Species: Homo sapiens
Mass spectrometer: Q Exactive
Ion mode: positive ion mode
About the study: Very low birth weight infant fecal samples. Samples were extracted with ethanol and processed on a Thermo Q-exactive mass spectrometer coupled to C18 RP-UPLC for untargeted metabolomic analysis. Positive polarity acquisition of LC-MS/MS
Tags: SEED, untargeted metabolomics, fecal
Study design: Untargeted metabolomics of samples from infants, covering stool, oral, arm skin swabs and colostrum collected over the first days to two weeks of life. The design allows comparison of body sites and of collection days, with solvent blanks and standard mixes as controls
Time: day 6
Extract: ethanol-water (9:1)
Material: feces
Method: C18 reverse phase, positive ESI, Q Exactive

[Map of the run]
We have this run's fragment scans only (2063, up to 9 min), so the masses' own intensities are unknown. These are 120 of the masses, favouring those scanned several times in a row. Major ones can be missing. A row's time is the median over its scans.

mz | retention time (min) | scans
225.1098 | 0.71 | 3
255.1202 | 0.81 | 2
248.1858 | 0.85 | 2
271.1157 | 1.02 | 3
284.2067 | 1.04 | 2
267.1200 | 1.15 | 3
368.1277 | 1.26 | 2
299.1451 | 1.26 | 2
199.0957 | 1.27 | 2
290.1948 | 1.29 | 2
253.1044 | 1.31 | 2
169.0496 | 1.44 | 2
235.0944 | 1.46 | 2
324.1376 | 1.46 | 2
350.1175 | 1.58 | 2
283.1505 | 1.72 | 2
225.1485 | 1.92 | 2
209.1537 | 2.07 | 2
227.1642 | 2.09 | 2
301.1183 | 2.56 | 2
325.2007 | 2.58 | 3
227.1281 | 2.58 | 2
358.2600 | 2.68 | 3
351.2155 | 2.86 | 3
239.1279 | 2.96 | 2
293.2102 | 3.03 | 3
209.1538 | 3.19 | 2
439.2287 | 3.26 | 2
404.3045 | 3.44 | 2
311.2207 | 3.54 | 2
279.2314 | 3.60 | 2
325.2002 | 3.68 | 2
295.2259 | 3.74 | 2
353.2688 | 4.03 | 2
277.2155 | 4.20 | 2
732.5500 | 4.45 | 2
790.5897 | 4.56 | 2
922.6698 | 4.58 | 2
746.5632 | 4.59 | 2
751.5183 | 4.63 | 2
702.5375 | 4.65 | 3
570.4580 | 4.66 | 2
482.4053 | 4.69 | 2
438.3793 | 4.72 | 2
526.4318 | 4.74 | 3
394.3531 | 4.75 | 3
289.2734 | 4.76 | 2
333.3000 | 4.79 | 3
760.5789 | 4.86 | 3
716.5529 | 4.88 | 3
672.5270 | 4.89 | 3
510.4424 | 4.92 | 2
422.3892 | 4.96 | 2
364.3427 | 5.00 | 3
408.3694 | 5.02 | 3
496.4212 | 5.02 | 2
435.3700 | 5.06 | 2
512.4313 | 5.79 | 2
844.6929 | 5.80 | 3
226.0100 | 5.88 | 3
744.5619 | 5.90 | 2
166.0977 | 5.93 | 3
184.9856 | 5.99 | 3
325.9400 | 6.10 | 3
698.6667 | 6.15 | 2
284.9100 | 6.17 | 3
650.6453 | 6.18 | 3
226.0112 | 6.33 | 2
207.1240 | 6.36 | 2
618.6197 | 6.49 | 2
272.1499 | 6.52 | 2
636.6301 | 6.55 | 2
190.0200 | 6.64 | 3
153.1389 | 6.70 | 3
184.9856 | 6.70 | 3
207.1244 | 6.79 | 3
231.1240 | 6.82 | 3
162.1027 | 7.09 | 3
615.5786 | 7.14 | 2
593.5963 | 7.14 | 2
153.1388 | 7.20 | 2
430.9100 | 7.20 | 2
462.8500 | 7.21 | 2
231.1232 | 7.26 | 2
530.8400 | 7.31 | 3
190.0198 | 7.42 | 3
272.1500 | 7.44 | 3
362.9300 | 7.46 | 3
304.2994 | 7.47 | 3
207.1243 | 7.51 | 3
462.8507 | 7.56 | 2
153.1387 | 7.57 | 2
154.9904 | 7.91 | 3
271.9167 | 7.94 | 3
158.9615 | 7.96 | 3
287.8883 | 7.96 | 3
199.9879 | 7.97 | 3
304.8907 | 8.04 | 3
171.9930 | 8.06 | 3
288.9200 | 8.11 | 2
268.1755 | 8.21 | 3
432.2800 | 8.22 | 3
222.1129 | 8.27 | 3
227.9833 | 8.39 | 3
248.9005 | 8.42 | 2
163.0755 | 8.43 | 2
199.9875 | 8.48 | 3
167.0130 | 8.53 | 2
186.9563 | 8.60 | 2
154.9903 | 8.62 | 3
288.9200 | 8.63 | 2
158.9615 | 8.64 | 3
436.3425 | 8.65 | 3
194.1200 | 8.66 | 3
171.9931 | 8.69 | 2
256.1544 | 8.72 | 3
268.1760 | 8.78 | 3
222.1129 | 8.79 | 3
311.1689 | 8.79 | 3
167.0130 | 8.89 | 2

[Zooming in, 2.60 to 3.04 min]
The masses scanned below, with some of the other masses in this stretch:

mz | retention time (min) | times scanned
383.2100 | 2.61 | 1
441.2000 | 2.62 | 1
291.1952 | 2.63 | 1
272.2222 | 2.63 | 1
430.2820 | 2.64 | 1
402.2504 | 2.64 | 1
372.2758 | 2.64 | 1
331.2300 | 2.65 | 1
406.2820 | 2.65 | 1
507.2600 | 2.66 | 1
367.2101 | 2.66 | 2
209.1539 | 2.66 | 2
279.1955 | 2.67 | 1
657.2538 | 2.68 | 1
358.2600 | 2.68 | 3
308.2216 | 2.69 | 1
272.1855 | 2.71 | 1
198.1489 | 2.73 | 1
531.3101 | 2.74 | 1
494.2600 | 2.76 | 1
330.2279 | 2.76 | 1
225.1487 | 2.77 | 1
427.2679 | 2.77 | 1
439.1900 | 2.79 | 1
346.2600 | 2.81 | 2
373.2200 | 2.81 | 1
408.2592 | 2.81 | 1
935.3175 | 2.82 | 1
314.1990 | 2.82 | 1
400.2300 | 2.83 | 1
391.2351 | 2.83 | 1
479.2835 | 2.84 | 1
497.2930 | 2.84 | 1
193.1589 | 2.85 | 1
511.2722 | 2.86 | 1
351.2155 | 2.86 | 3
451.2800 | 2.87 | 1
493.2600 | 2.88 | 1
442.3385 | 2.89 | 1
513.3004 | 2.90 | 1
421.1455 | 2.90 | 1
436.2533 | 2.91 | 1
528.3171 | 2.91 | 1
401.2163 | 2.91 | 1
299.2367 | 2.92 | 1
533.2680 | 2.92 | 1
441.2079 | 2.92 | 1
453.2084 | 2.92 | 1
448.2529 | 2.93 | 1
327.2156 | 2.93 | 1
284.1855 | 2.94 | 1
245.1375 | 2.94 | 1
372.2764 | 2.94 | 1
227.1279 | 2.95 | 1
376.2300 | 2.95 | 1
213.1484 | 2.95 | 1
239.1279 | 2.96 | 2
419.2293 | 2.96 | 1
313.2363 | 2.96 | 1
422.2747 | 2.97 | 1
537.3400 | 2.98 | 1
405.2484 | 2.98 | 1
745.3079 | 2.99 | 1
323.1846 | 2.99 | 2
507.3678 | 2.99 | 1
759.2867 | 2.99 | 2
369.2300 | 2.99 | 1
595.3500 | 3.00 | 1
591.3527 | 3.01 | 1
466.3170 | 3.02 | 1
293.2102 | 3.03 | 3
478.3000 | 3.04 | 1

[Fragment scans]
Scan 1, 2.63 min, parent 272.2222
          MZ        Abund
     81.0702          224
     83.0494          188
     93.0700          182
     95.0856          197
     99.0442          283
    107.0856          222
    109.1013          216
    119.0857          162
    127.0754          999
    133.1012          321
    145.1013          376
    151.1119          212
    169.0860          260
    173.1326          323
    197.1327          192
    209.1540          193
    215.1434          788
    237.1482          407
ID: Ion C15H30NO3+, likely [M+NH4]+ of C15H26O3; structure open. (p = 0.80).
Peak formulas, by exact mass:
- 209.1540 C13H21O2+
- 173.1326 C13H17+
- 145.1013 C11H13+
- 133.1012 C10H13+
- 127.0754 C7H11O2+
- 119.0857 C9H11+
- 109.1013 C8H13+
- 107.0856 C8H11+
- 99.0442 C5H7O2+
- 95.0856 C7H11+
- 93.0700 C7H9+
- 83.0494 C5H7O+
- 81.0702 C6H9+

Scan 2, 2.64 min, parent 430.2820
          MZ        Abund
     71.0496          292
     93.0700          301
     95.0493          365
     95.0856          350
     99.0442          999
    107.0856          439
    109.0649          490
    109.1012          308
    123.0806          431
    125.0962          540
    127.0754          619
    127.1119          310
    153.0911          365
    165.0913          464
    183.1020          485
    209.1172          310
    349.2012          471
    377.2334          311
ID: Ion C22H40NO7+, likely [M+NH4]+ of C22H36O7; structure open. A better scan would help confirm this. (p = 0.79).
Peak formulas, by exact mass:
- 377.2334 C22H33O5+ (loss of 2 H2O + NH3)
- 349.2012 C20H29O5+
- 209.1172 C12H17O3+
- 183.1020 C10H15O3+
- 165.0913 C10H13O2+
- 153.0911 C9H13O2+
- 127.1119 C8H15O+
- 127.0754 C7H11O2+
- 125.0962 C8H13O+
- 123.0806 C8H11O+
- 109.1012 C8H13+
- 109.0649 C7H9O+
- 107.0856 C8H11+
- 99.0442 C5H7O2+
- 95.0856 C7H11+
- 95.0493 C6H7O+
- 93.0700 C7H9+
- 71.0496 C4H7O+

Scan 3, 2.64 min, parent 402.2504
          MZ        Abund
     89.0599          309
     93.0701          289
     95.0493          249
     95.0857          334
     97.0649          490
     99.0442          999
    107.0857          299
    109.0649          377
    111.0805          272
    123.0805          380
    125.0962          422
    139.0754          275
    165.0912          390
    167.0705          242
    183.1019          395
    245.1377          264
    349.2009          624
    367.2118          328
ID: Ion C20H36NO7+, likely [M+NH4]+ of C20H32O7; structure open. (p = 0.86).
Peak formulas, by exact mass:
- 367.2118 C20H31O6+ (loss of H2O + NH3)
- 349.2009 C20H29O5+ (loss of 2 H2O + NH3)
- 245.1377 C12H21O5+
- 183.1019 C10H15O3+
- 167.0705 C9H11O3+
- 165.0912 C10H13O2+
- 139.0754 C8H11O2+
- 125.0962 C8H13O+
- 123.0805 C8H11O+
- 111.0805 C7H11O+
- 109.0649 C7H9O+
- 107.0857 C8H11+
- 99.0442 C5H7O2+
- 97.0649 C6H9O+
- 95.0857 C7H11+
- 95.0493 C6H7O+
- 93.0701 C7H9+
- 89.0599 C4H9O2+

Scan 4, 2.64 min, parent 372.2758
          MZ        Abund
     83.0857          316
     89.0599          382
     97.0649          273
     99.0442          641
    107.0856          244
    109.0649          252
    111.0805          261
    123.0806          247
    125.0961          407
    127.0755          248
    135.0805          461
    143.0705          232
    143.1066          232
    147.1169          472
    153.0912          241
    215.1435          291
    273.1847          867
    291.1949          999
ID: Ion C20H38NO5+, likely [M+NH4]+ of C20H34O5; structure open. A better scan would help confirm this. (p = 0.75).
Peak formulas, by exact mass:
- 291.1949 C18H27O3+
- 273.1847 C18H25O2+
- 153.0912 C9H13O2+
- 147.1169 C11H15+
- 143.1066 C8H15O2+
- 143.0705 C7H11O3+
- 135.0805 C9H11O+
- 127.0755 C7H11O2+
- 125.0961 C8H13O+
- 123.0806 C8H11O+
- 111.0805 C7H11O+
- 109.0649 C7H9O+
- 107.0856 C8H11+
- 99.0442 C5H7O2+
- 97.0649 C6H9O+
- 83.0857 C6H11+

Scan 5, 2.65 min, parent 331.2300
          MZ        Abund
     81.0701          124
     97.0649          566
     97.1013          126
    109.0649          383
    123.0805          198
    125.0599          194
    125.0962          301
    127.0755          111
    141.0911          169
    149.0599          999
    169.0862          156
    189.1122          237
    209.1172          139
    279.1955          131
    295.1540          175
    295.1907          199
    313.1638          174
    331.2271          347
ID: Fragments with one fitting formula: 97.1013 C7H13+, 81.0701 C6H9+.

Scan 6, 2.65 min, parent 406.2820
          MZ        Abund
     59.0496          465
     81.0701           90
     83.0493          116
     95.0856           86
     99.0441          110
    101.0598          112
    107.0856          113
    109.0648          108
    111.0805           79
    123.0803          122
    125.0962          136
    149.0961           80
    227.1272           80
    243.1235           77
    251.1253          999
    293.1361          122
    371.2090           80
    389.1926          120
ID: Tentative composition C20H40NO7+. A better scan would help confirm this. (p = 0.73).
Peak formulas, by exact mass:
- 149.0961 C10H13O+
- 125.0962 C8H13O+
- 123.0803 C8H11O+
- 111.0805 C7H11O+
- 109.0648 C7H9O+
- 107.0856 C8H11+
- 101.0598 C5H9O2+
- 99.0441 C5H7O2+
- 95.0856 C7H11+
- 83.0493 C5H7O+
- 81.0701 C6H9+
- 59.0496 C3H7O+

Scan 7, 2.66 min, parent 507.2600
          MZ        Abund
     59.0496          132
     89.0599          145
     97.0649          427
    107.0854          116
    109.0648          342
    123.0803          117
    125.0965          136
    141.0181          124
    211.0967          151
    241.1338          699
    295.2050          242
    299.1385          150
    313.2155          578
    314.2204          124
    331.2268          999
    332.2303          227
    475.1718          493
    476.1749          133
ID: Ion C27H39O9+, likely [M+H]+ of C27H38O9; structure open. (p = 0.87). Class: Steroids and steroid derivatives.
Peak formulas, by exact mass:
- 331.2268 C21H31O3+
- 313.2155 C21H29O2+
- 295.2050 C21H27O+
- 211.0967 C11H15O4+
- 141.0181 C6H5O4+
- 125.0965 C8H13O+
- 123.0803 C8H11O+
- 109.0648 C7H9O+
- 107.0854 C8H11+
- 97.0649 C6H9O+
- 89.0599 C4H9O2+
- 59.0496 C3H7O+
Chance of each structure for C27H38O9 [M+H]+:
- 25% 11-Hydroxyprogesterone 11-glucuronide, CC(=O)C1CCC2C3CCC4=CC(=O)CCC4(C)C3C(OC3OC(C(=O)O)C(O)C(O)C3O)CC12C
- 75% none of these

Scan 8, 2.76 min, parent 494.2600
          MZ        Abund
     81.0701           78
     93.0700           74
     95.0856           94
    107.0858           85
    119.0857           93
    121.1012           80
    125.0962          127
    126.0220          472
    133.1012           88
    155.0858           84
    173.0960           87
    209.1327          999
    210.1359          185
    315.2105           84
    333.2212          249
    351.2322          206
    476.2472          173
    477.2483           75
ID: Composition C26H40NO6S+; not identified further. (p = 0.97). Class: Steroids and steroid derivatives.
Peak formulas, by exact mass:
- 476.2472 C26H38NO5S+ (loss of H2O)
- 351.2322 C24H31O2+
- 333.2212 C24H29O+
- 315.2105 C24H27+
- 209.1327 C16H17+
- 173.0960 C12H13O+
- 155.0858 C12H11+
- 133.1012 C10H13+
- 126.0220 C2H8NO3S+
- 125.0962 C8H13O+
- 121.1012 C9H13+
- 119.0857 C9H11+
- 107.0858 C8H11+
- 95.0856 C7H11+
- 93.0700 C7H9+
- 81.0701 C6H9+
Chance of each structure:
- 12% CC(CCC(=O)NCCS(=O)(=O)O)C1CCC2C3C(O)CC4=CC(=O)CCC4(C)C3CC(O)C12C as [M+H-H2O]+ (in silico)
- 9% CC(CCC(=O)NCCS(=O)(=O)O)C1CCC2C3C=CC4=CC(=O)CCC4(C)C3CC(O)C12C as [M+H]+ (in silico)
- 79% none of these

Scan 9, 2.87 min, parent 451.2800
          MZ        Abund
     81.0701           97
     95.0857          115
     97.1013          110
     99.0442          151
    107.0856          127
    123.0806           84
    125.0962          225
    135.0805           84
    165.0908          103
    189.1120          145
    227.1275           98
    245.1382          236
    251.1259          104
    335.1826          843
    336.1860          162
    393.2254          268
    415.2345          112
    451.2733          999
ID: Fragments with one fitting formula: 107.0856 C8H11+, 97.1013 C7H13+, 95.0857 C7H11+, 81.0701 C6H9+.

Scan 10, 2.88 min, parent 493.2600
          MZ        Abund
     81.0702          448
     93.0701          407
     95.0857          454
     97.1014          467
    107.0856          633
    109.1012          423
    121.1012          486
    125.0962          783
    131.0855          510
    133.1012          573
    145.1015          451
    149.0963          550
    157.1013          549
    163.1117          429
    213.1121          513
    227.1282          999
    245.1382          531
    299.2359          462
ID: Fragments with one fitting formula: 157.1013 C12H13+, 145.1015 C11H13+, 133.1012 C10H13+, 131.0855 C10H11+, 121.1012 C9H13+, 109.1012 C8H13+, 107.0856 C8H11+, 97.1014 C7H13+, 95.0857 C7H11+, 93.0701 C7H9+, 81.0702 C6H9+. Tentative formulas, best first: C30H37O6+ 0.21.

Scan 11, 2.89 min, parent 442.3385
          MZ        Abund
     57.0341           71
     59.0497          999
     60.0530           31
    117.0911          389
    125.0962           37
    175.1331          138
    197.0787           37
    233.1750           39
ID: Likely PPG (7), CC(O)COC(C)COC(C)COC(C)COC(C)COC(C)COC(C)CO (C21H44O8, [M+NH4]+). (p = 0.71). Class: Organooxygen compounds.
Peak formulas, by exact mass:
- 175.1331 C9H19O3+
- 117.0911 C6H13O2+
- 59.0497 C3H7O+
- 57.0341 C3H5O+
Chance of each structure for C21H44O8 [M+NH4]+:
- 71% PPG (7), CC(O)COC(C)COC(C)COC(C)COC(C)COC(C)COC(C)CO
- 5% CC(O)COCC(C)OCC(C)OCC(C)OCC(C)OCC(C)OCC(C)O
- 24% none of these

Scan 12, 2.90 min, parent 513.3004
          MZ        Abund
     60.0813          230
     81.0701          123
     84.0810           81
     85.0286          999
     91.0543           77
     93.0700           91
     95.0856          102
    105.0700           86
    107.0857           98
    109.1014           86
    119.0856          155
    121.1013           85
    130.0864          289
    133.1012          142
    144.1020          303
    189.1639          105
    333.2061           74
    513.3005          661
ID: Fragments with one fitting formula: 133.1012 C10H13+, 121.1013 C9H13+, 119.0856 C9H11+, 109.1014 C8H13+, 107.0857 C8H11+, 105.0700 C8H9+, 95.0856 C7H11+, 93.0700 C7H9+, 91.0543 C7H7+, 85.0286 C4H5O2+, 84.0810 C5H10N+, 81.0701 C6H9+, 60.0813 C3H10N+. Commonly read as 85.0286 (the acylcarnitine marker), though other structures fit. Tentative formulas, best first: C22H45N2O11+ 0.13.

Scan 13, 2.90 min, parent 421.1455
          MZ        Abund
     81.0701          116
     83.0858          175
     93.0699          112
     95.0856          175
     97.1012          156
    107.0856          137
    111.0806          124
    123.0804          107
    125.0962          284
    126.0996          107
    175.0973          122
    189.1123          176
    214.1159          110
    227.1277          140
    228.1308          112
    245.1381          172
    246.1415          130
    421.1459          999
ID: Tentative composition C19H26NaO9+. This ion alone may not settle the call. (p = 0.72).
Peak formulas, by exact mass:
- 421.1459 precursor
- 245.1381 C12H21O5+
- 227.1277 C12H19O4+
- 189.1123 C9H17O4+
- 175.0973 C8H15O4+
- 125.0962 C8H13O+
- 123.0804 C8H11O+
- 111.0806 C7H11O+
- 107.0856 C8H11+
- 97.1012 C7H13+
- 95.0856 C7H11+
- 93.0699 C7H9+
- 83.0858 C6H11+
- 81.0701 C6H9+

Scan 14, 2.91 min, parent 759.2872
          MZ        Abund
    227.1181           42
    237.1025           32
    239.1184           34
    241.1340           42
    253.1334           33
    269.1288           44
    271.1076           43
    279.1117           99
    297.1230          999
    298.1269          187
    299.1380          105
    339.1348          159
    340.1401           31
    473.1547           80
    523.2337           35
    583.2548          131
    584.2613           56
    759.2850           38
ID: Ion C39H43N4O12+, likely [M+H]+ of C39H42N4O12; structure open. (p = 0.88). Class: Tetrapyrroles and derivatives.
Peak formulas, by exact mass:
- 759.2850 precursor
- 339.1348 C19H19N2O4+
- 299.1380 C17H19N2O3+
- 297.1230 C17H17N2O3+
- 279.1117 C17H15N2O2+
- 271.1076 C15H15N2O3+
- 269.1288 C16H17N2O2+
- 241.1340 C15H17N2O+
- 227.1181 C14H15N2O+

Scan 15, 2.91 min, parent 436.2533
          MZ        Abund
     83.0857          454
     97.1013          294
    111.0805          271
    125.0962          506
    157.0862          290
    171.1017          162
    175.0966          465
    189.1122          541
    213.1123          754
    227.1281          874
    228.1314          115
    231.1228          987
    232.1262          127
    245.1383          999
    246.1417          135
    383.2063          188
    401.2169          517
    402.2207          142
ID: Tentative composition C20H38NO9+.
Peak formulas, by exact mass:
- 401.2169 C20H33O8+ (loss of H2O + NH3)
- 383.2063 C20H31O7+ (loss of 2 H2O + NH3)
- 245.1383 C12H21O5+
- 231.1228 C11H19O5+
- 227.1281 C12H19O4+
- 213.1123 C11H17O4+
- 189.1122 C9H17O4+
- 175.0966 C8H15O4+
- 171.1017 C9H15O3+
- 157.0862 C8H13O3+
- 125.0962 C8H13O+
- 111.0805 C7H11O+
- 97.1013 C7H13+
- 83.0857 C6H11+

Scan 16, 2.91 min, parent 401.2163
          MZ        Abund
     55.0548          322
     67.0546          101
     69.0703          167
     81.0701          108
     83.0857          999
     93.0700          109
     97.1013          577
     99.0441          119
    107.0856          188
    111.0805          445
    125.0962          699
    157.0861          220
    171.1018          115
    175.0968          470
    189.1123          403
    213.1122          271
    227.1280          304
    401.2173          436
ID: Tentative composition C20H33O8+. (p = 0.70).
Peak formulas, by exact mass:
- 401.2173 precursor
- 227.1280 C12H19O4+
- 213.1122 C11H17O4+
- 189.1123 C9H17O4+
- 175.0968 C8H15O4+
- 171.1018 C9H15O3+
- 157.0861 C8H13O3+
- 125.0962 C8H13O+
- 111.0805 C7H11O+
- 107.0856 C8H11+
- 99.0441 C5H7O2+
- 97.1013 C7H13+
- 93.0700 C7H9+
- 83.0857 C6H11+
- 81.0701 C6H9+
- 69.0703 C5H9+
- 67.0546 C5H7+
- 55.0548 C4H7+

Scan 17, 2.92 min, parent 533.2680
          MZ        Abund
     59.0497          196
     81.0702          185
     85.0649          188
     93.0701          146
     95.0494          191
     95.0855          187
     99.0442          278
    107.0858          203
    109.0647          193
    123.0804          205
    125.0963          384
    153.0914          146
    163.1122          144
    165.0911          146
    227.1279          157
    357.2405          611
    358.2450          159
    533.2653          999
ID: Fragments with one fitting formula: 163.1122 C11H15O+, 107.0858 C8H11+, 95.0855 C7H11+, 93.0701 C7H9+, 81.0702 C6H9+, 59.0497 C3H7O+. Tentative formulas, best first: C36H37O4+ 0.24.

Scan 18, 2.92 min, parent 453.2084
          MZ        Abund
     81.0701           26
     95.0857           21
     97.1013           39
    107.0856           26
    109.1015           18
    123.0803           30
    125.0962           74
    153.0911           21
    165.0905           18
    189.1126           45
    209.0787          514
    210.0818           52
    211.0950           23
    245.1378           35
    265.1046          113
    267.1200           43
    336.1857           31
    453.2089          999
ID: Ion C21H34NaO9+, likely [M+Na]+ of C21H34O9; structure open. (p = 0.88).
Peak formulas, by exact mass:
- 453.2089 precursor
- 267.1200 C12H20NaO5+
- 265.1046 C12H18NaO5+
- 211.0950 C9H16NaO4+
- 209.0787 C9H14NaO4+
- 189.1126 C9H17O4+
- 153.0911 C9H13O2+
- 125.0962 C8H13O+
- 123.0803 C8H11O+
- 107.0856 C8H11+
- 97.1013 C7H13+
- 81.0701 C6H9+

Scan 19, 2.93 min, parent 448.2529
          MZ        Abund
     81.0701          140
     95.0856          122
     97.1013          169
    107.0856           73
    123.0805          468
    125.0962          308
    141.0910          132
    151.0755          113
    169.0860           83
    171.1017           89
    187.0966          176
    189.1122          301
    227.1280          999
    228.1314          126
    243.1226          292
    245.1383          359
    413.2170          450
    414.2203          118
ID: Comes out with scan 18, and the two masses fit one molecule, C21H34O9, as [M+Na]+ there and [M+NH4]+ here. The ion is then C21H38NO9+.
Peak formulas, by exact mass:
- 413.2170 C21H33O8+ (loss of H2O + NH3)
- 245.1383 C12H21O5+
- 243.1226 C12H19O5+
- 227.1280 C12H19O4+
- 189.1122 C9H17O4+
- 187.0966 C9H15O4+
- 171.1017 C9H15O3+
- 169.0860 C9H13O3+
- 151.0755 C9H11O2+
- 141.0910 C8H13O2+
- 125.0962 C8H13O+
- 123.0805 C8H11O+
- 107.0856 C8H11+
- 97.1013 C7H13+
- 95.0856 C7H11+
- 81.0701 C6H9+

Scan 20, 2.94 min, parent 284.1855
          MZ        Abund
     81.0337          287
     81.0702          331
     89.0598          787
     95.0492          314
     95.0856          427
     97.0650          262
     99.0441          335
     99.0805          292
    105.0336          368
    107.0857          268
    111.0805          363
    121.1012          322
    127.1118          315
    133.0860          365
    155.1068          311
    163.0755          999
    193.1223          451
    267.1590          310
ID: Ion C15H26NO4+, likely [M+NH4]+ of C15H22O4; structure open. A better scan would help confirm this. (p = 0.86).
Peak formulas, by exact mass:
- 267.1590 C15H23O4+ (loss of NH3)
- 193.1223 C12H17O2+ (loss of C3H9NO2)
- 155.1068 C9H15O2+
- 127.1118 C8H15O+
- 121.1012 C9H13+
- 111.0805 C7H11O+
- 107.0857 C8H11+
- 105.0336 C7H5O+
- 99.0805 C6H11O+
- 99.0441 C5H7O2+
- 97.0650 C6H9O+
- 95.0856 C7H11+
- 95.0492 C6H7O+
- 81.0702 C6H9+
- 81.0337 C5H5O+

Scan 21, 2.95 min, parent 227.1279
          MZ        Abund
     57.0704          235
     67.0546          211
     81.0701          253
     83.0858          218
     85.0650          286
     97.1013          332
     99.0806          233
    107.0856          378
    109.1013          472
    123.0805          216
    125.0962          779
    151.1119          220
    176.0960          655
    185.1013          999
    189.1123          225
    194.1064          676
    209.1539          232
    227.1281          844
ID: Composition C12H19O4+; not identified further. A better scan would help confirm this. (p = 0.97).
Peak formulas, by exact mass:
- 227.1281 precursor
- 189.1123 C9H17O4+ (loss of C3H2)
- 151.1119 C10H15O+ (loss of C2H4O3)
- 125.0962 C8H13O+
- 123.0805 C8H11O+
- 109.1013 C8H13+
- 107.0856 C8H11+
- 99.0806 C6H11O+
- 97.1013 C7H13+
- 85.0650 C5H9O+
- 83.0858 C6H11+
- 81.0701 C6H9+
- 67.0546 C5H7+
- 57.0704 C4H9+

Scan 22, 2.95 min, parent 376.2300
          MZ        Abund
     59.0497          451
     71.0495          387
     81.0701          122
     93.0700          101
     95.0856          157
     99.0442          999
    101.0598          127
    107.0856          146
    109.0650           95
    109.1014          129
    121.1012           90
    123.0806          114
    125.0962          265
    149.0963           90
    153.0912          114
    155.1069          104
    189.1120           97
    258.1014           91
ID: Fragments with one fitting formula: 121.1012 C9H13+, 109.1014 C8H13+, 107.0856 C8H11+, 95.0856 C7H11+, 93.0700 C7H9+, 81.0701 C6H9+, 71.0495 C4H7O+, 59.0497 C3H7O+. Tentative formulas, best first: C22H34NO2S+ 0.14.

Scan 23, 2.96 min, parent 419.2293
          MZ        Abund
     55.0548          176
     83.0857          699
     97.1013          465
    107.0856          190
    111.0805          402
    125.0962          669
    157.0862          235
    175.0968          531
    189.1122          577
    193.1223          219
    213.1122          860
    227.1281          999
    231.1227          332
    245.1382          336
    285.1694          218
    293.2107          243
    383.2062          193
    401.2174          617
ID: Tentative composition C20H35O9+.
Peak formulas, by exact mass:
- 401.2174 C20H33O8+ (loss of H2O)
- 383.2062 C20H31O7+ (loss of 2 H2O)
- 293.2107 C18H29O3+
- 285.1694 C15H25O5+
- 245.1382 C12H21O5+
- 231.1227 C11H19O5+
- 227.1281 C12H19O4+
- 213.1122 C11H17O4+
- 193.1223 C12H17O2+
- 189.1122 C9H17O4+
- 175.0968 C8H15O4+
- 157.0862 C8H13O3+
- 125.0962 C8H13O+
- 111.0805 C7H11O+
- 107.0856 C8H11+
- 97.1013 C7H13+
- 83.0857 C6H11+
- 55.0548 C4H7+

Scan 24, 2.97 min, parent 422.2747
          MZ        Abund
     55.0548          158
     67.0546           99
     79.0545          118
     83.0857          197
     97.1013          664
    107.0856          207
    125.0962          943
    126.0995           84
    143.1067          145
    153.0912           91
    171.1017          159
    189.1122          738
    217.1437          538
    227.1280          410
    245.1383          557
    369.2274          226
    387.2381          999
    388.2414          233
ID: Tentative composition C20H40NO8+.
Peak formulas, by exact mass:
- 387.2381 C20H35O7+ (loss of H2O + NH3)
- 369.2274 C20H33O6+ (loss of 2 H2O + NH3)
- 245.1383 C12H21O5+
- 227.1280 C12H19O4+
- 217.1437 C11H21O4+
- 189.1122 C9H17O4+
- 171.1017 C9H15O3+
- 153.0912 C9H13O2+
- 143.1067 C8H15O2+
- 125.0962 C8H13O+
- 107.0856 C8H11+
- 97.1013 C7H13+
- 83.0857 C6H11+
- 79.0545 C6H7+
- 67.0546 C5H7+
- 55.0548 C4H7+

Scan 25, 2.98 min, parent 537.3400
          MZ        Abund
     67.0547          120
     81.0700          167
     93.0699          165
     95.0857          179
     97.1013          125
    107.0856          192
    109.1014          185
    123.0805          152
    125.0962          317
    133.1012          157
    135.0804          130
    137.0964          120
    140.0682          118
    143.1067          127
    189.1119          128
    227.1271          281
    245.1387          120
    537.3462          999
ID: Tentative composition C30H49O8+. A better scan would help confirm this. (p = 0.75).
Peak formulas, by exact mass:
- 537.3462 precursor
- 245.1387 C12H21O5+
- 227.1271 C12H19O4+
- 189.1119 C9H17O4+
- 143.1067 C8H15O2+
- 137.0964 C9H13O+
- 135.0804 C9H11O+
- 133.1012 C10H13+
- 125.0962 C8H13O+
- 123.0805 C8H11O+
- 109.1014 C8H13+
- 107.0856 C8H11+
- 97.1013 C7H13+
- 95.0857 C7H11+
- 93.0699 C7H9+
- 81.0700 C6H9+
- 67.0547 C5H7+

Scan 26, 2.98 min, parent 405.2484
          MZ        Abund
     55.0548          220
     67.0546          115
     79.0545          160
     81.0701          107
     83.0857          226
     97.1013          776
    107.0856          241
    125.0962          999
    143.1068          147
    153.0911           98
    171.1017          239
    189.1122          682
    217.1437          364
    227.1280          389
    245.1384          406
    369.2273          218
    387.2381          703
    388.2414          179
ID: Tentative composition C20H37O8+.
Peak formulas, by exact mass:
- 387.2381 C20H35O7+ (loss of H2O)
- 369.2273 C20H33O6+ (loss of 2 H2O)
- 245.1384 C12H21O5+
- 227.1280 C12H19O4+
- 217.1437 C11H21O4+
- 189.1122 C9H17O4+
- 171.1017 C9H15O3+
- 153.0911 C9H13O2+
- 143.1068 C8H15O2+
- 125.0962 C8H13O+
- 107.0856 C8H11+
- 97.1013 C7H13+
- 83.0857 C6H11+
- 81.0701 C6H9+
- 79.0545 C6H7+
- 67.0546 C5H7+
- 55.0548 C4H7+

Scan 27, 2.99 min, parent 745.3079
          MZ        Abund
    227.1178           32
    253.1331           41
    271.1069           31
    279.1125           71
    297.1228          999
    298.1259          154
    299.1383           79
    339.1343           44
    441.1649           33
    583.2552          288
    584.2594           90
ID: Tentative composition C39H45N4O11+. (p = 0.66).
Peak formulas, by exact mass:
- 583.2552 C33H35N4O6+
- 339.1343 C19H19N2O4+
- 299.1383 C17H19N2O3+
- 297.1228 C17H17N2O3+
- 279.1125 C17H15N2O2+
- 253.1331 C16H17N2O+

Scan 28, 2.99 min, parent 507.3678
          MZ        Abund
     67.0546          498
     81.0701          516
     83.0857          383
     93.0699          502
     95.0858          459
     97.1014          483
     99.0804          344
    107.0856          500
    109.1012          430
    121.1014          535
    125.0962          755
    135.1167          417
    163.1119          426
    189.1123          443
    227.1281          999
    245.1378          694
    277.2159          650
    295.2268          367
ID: Tentative composition C30H51O6+. (p = 0.77).
Peak formulas, by exact mass:
- 295.2268 C18H31O3+
- 277.2159 C18H29O2+
- 245.1378 C12H21O5+
- 227.1281 C12H19O4+
- 189.1123 C9H17O4+
- 163.1119 C11H15O+
- 135.1167 C10H15+
- 125.0962 C8H13O+
- 121.1014 C9H13+
- 109.1012 C8H13+
- 107.0856 C8H11+
- 99.0804 C6H11O+
- 97.1014 C7H13+
- 95.0858 C7H11+
- 93.0699 C7H9+
- 83.0857 C6H11+
- 81.0701 C6H9+
- 67.0546 C5H7+

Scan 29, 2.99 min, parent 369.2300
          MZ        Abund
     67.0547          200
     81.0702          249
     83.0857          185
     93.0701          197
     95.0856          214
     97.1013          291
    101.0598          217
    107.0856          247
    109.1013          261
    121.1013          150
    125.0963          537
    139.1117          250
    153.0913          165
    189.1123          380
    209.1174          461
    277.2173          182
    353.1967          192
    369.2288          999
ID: Fragments with one fitting formula: 121.1013 C9H13+, 109.1013 C8H13+, 107.0856 C8H11+, 97.1013 C7H13+, 95.0856 C7H11+, 93.0701 C7H9+, 83.0857 C6H11+, 81.0702 C6H9+, 67.0547 C5H7+.

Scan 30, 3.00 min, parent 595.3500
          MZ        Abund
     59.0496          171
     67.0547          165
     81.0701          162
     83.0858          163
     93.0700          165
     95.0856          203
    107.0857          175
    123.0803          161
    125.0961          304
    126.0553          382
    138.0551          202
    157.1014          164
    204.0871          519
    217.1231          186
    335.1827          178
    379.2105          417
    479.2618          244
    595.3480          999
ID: Fragments with one fitting formula: 157.1014 C12H13+, 107.0857 C8H11+, 95.0856 C7H11+, 93.0700 C7H9+, 83.0858 C6H11+, 81.0701 C6H9+, 67.0547 C5H7+, 59.0496 C3H7O+.

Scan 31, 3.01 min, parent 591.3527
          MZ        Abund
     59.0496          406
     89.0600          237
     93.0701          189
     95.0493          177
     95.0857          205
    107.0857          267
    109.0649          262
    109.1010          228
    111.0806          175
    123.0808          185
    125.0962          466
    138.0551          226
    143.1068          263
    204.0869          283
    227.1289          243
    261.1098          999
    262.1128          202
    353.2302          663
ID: Fragments with one fitting formula: 109.1010 C8H13+, 107.0857 C8H11+, 95.0857 C7H11+, 93.0701 C7H9+, 89.0600 C4H9O2+, 59.0496 C3H7O+. Commonly read as 89.0600 (polyethylene glycol unit), though other structures fit.

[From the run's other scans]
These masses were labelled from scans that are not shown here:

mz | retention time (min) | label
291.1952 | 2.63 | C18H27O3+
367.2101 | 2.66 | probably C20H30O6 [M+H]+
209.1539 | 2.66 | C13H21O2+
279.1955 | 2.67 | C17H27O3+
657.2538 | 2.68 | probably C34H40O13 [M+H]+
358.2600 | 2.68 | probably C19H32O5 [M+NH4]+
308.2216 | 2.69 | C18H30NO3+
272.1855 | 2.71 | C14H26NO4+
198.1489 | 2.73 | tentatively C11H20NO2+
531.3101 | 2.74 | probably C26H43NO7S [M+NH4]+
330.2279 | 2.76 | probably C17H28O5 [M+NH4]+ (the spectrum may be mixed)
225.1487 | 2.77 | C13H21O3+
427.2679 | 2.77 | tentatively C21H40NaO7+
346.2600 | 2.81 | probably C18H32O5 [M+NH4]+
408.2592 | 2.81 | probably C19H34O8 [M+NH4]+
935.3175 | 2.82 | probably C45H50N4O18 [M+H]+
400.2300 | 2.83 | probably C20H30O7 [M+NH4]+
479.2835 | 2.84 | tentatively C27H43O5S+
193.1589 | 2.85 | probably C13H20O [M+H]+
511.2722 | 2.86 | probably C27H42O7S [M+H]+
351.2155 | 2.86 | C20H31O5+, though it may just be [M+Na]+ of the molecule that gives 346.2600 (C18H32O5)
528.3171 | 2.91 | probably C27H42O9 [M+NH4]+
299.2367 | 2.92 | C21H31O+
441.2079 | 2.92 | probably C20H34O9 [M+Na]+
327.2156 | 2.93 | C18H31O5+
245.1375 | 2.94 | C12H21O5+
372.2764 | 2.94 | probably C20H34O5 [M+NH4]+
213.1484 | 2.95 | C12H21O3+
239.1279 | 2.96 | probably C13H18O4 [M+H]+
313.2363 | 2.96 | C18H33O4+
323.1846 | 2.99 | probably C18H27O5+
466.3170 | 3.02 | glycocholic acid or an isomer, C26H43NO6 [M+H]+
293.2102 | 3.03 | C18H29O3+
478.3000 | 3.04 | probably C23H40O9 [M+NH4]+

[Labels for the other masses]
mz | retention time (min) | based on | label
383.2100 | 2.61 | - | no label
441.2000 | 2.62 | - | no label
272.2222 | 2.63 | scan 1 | probably C15H26O3 [M+NH4]+
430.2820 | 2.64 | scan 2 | probably C22H36O7 [M+NH4]+
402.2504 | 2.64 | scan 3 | probably C20H32O7 [M+NH4]+
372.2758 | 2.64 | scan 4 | probably C20H34O5 [M+NH4]+
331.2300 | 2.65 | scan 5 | no label
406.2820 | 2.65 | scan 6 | tentatively C20H40NO7+
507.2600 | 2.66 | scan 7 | probably C27H38O9 [M+H]+
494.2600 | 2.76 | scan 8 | C26H40NO6S+
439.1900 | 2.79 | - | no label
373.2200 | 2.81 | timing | probably [M+H-H2O]+ of the molecule that gives 408.2592 (C19H34O8)
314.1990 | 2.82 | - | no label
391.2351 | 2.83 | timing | probably [M+H]+ of the molecule that gives 408.2592 (C19H34O8)
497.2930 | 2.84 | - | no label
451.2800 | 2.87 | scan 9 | no label
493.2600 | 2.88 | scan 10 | no label
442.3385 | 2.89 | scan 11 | likely PPG (7), C21H44O8 [M+NH4]+, usually a lab contaminant
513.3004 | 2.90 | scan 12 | no label
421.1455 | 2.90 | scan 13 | tentatively C19H26NaO9+
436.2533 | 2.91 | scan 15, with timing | probably [M+NH4]+ of the molecule that gives 441.2079 (C20H34O9)
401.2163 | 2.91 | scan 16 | tentatively C20H33O8+
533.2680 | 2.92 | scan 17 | no label
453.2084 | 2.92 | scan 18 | probably C21H34O9 [M+Na]+
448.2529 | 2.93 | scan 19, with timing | probably [M+NH4]+ of the molecule that gives 453.2084 (C21H34O9)
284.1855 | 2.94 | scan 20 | probably C15H22O4 [M+NH4]+
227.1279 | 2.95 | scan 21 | probably C12H19O4+
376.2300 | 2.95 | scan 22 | no label
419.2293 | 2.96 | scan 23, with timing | probably [M+H]+ of the molecule that gives 441.2079 (C20H34O9)
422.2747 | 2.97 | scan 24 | tentatively C20H40NO8+
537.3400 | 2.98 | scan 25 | tentatively C30H49O8+
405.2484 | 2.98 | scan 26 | tentatively C20H37O8+
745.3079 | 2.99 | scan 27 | tentatively C39H45N4O11+
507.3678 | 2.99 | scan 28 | tentatively C30H51O6+
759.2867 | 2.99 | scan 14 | probably C39H42N4O12 [M+H]+
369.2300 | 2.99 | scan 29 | no label
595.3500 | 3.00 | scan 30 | no label
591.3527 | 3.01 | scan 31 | no label

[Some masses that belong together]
- At 2.81 min, 3 masses probably come from one molecule, C19H34O8: 408.2592 [M+NH4]+, 391.2351 [M+H]+ and 373.2200 [M+H-H2O]+.
- At 2.92 min, 3 masses probably come from one molecule, C20H34O9: 441.2079 [M+Na]+, 419.2293 [M+H]+ and 436.2533 [M+NH4]+.
- At 2.92 min, 2 masses probably come from one molecule, C21H34O9: 453.2084 [M+Na]+ and 448.2529 [M+NH4]+.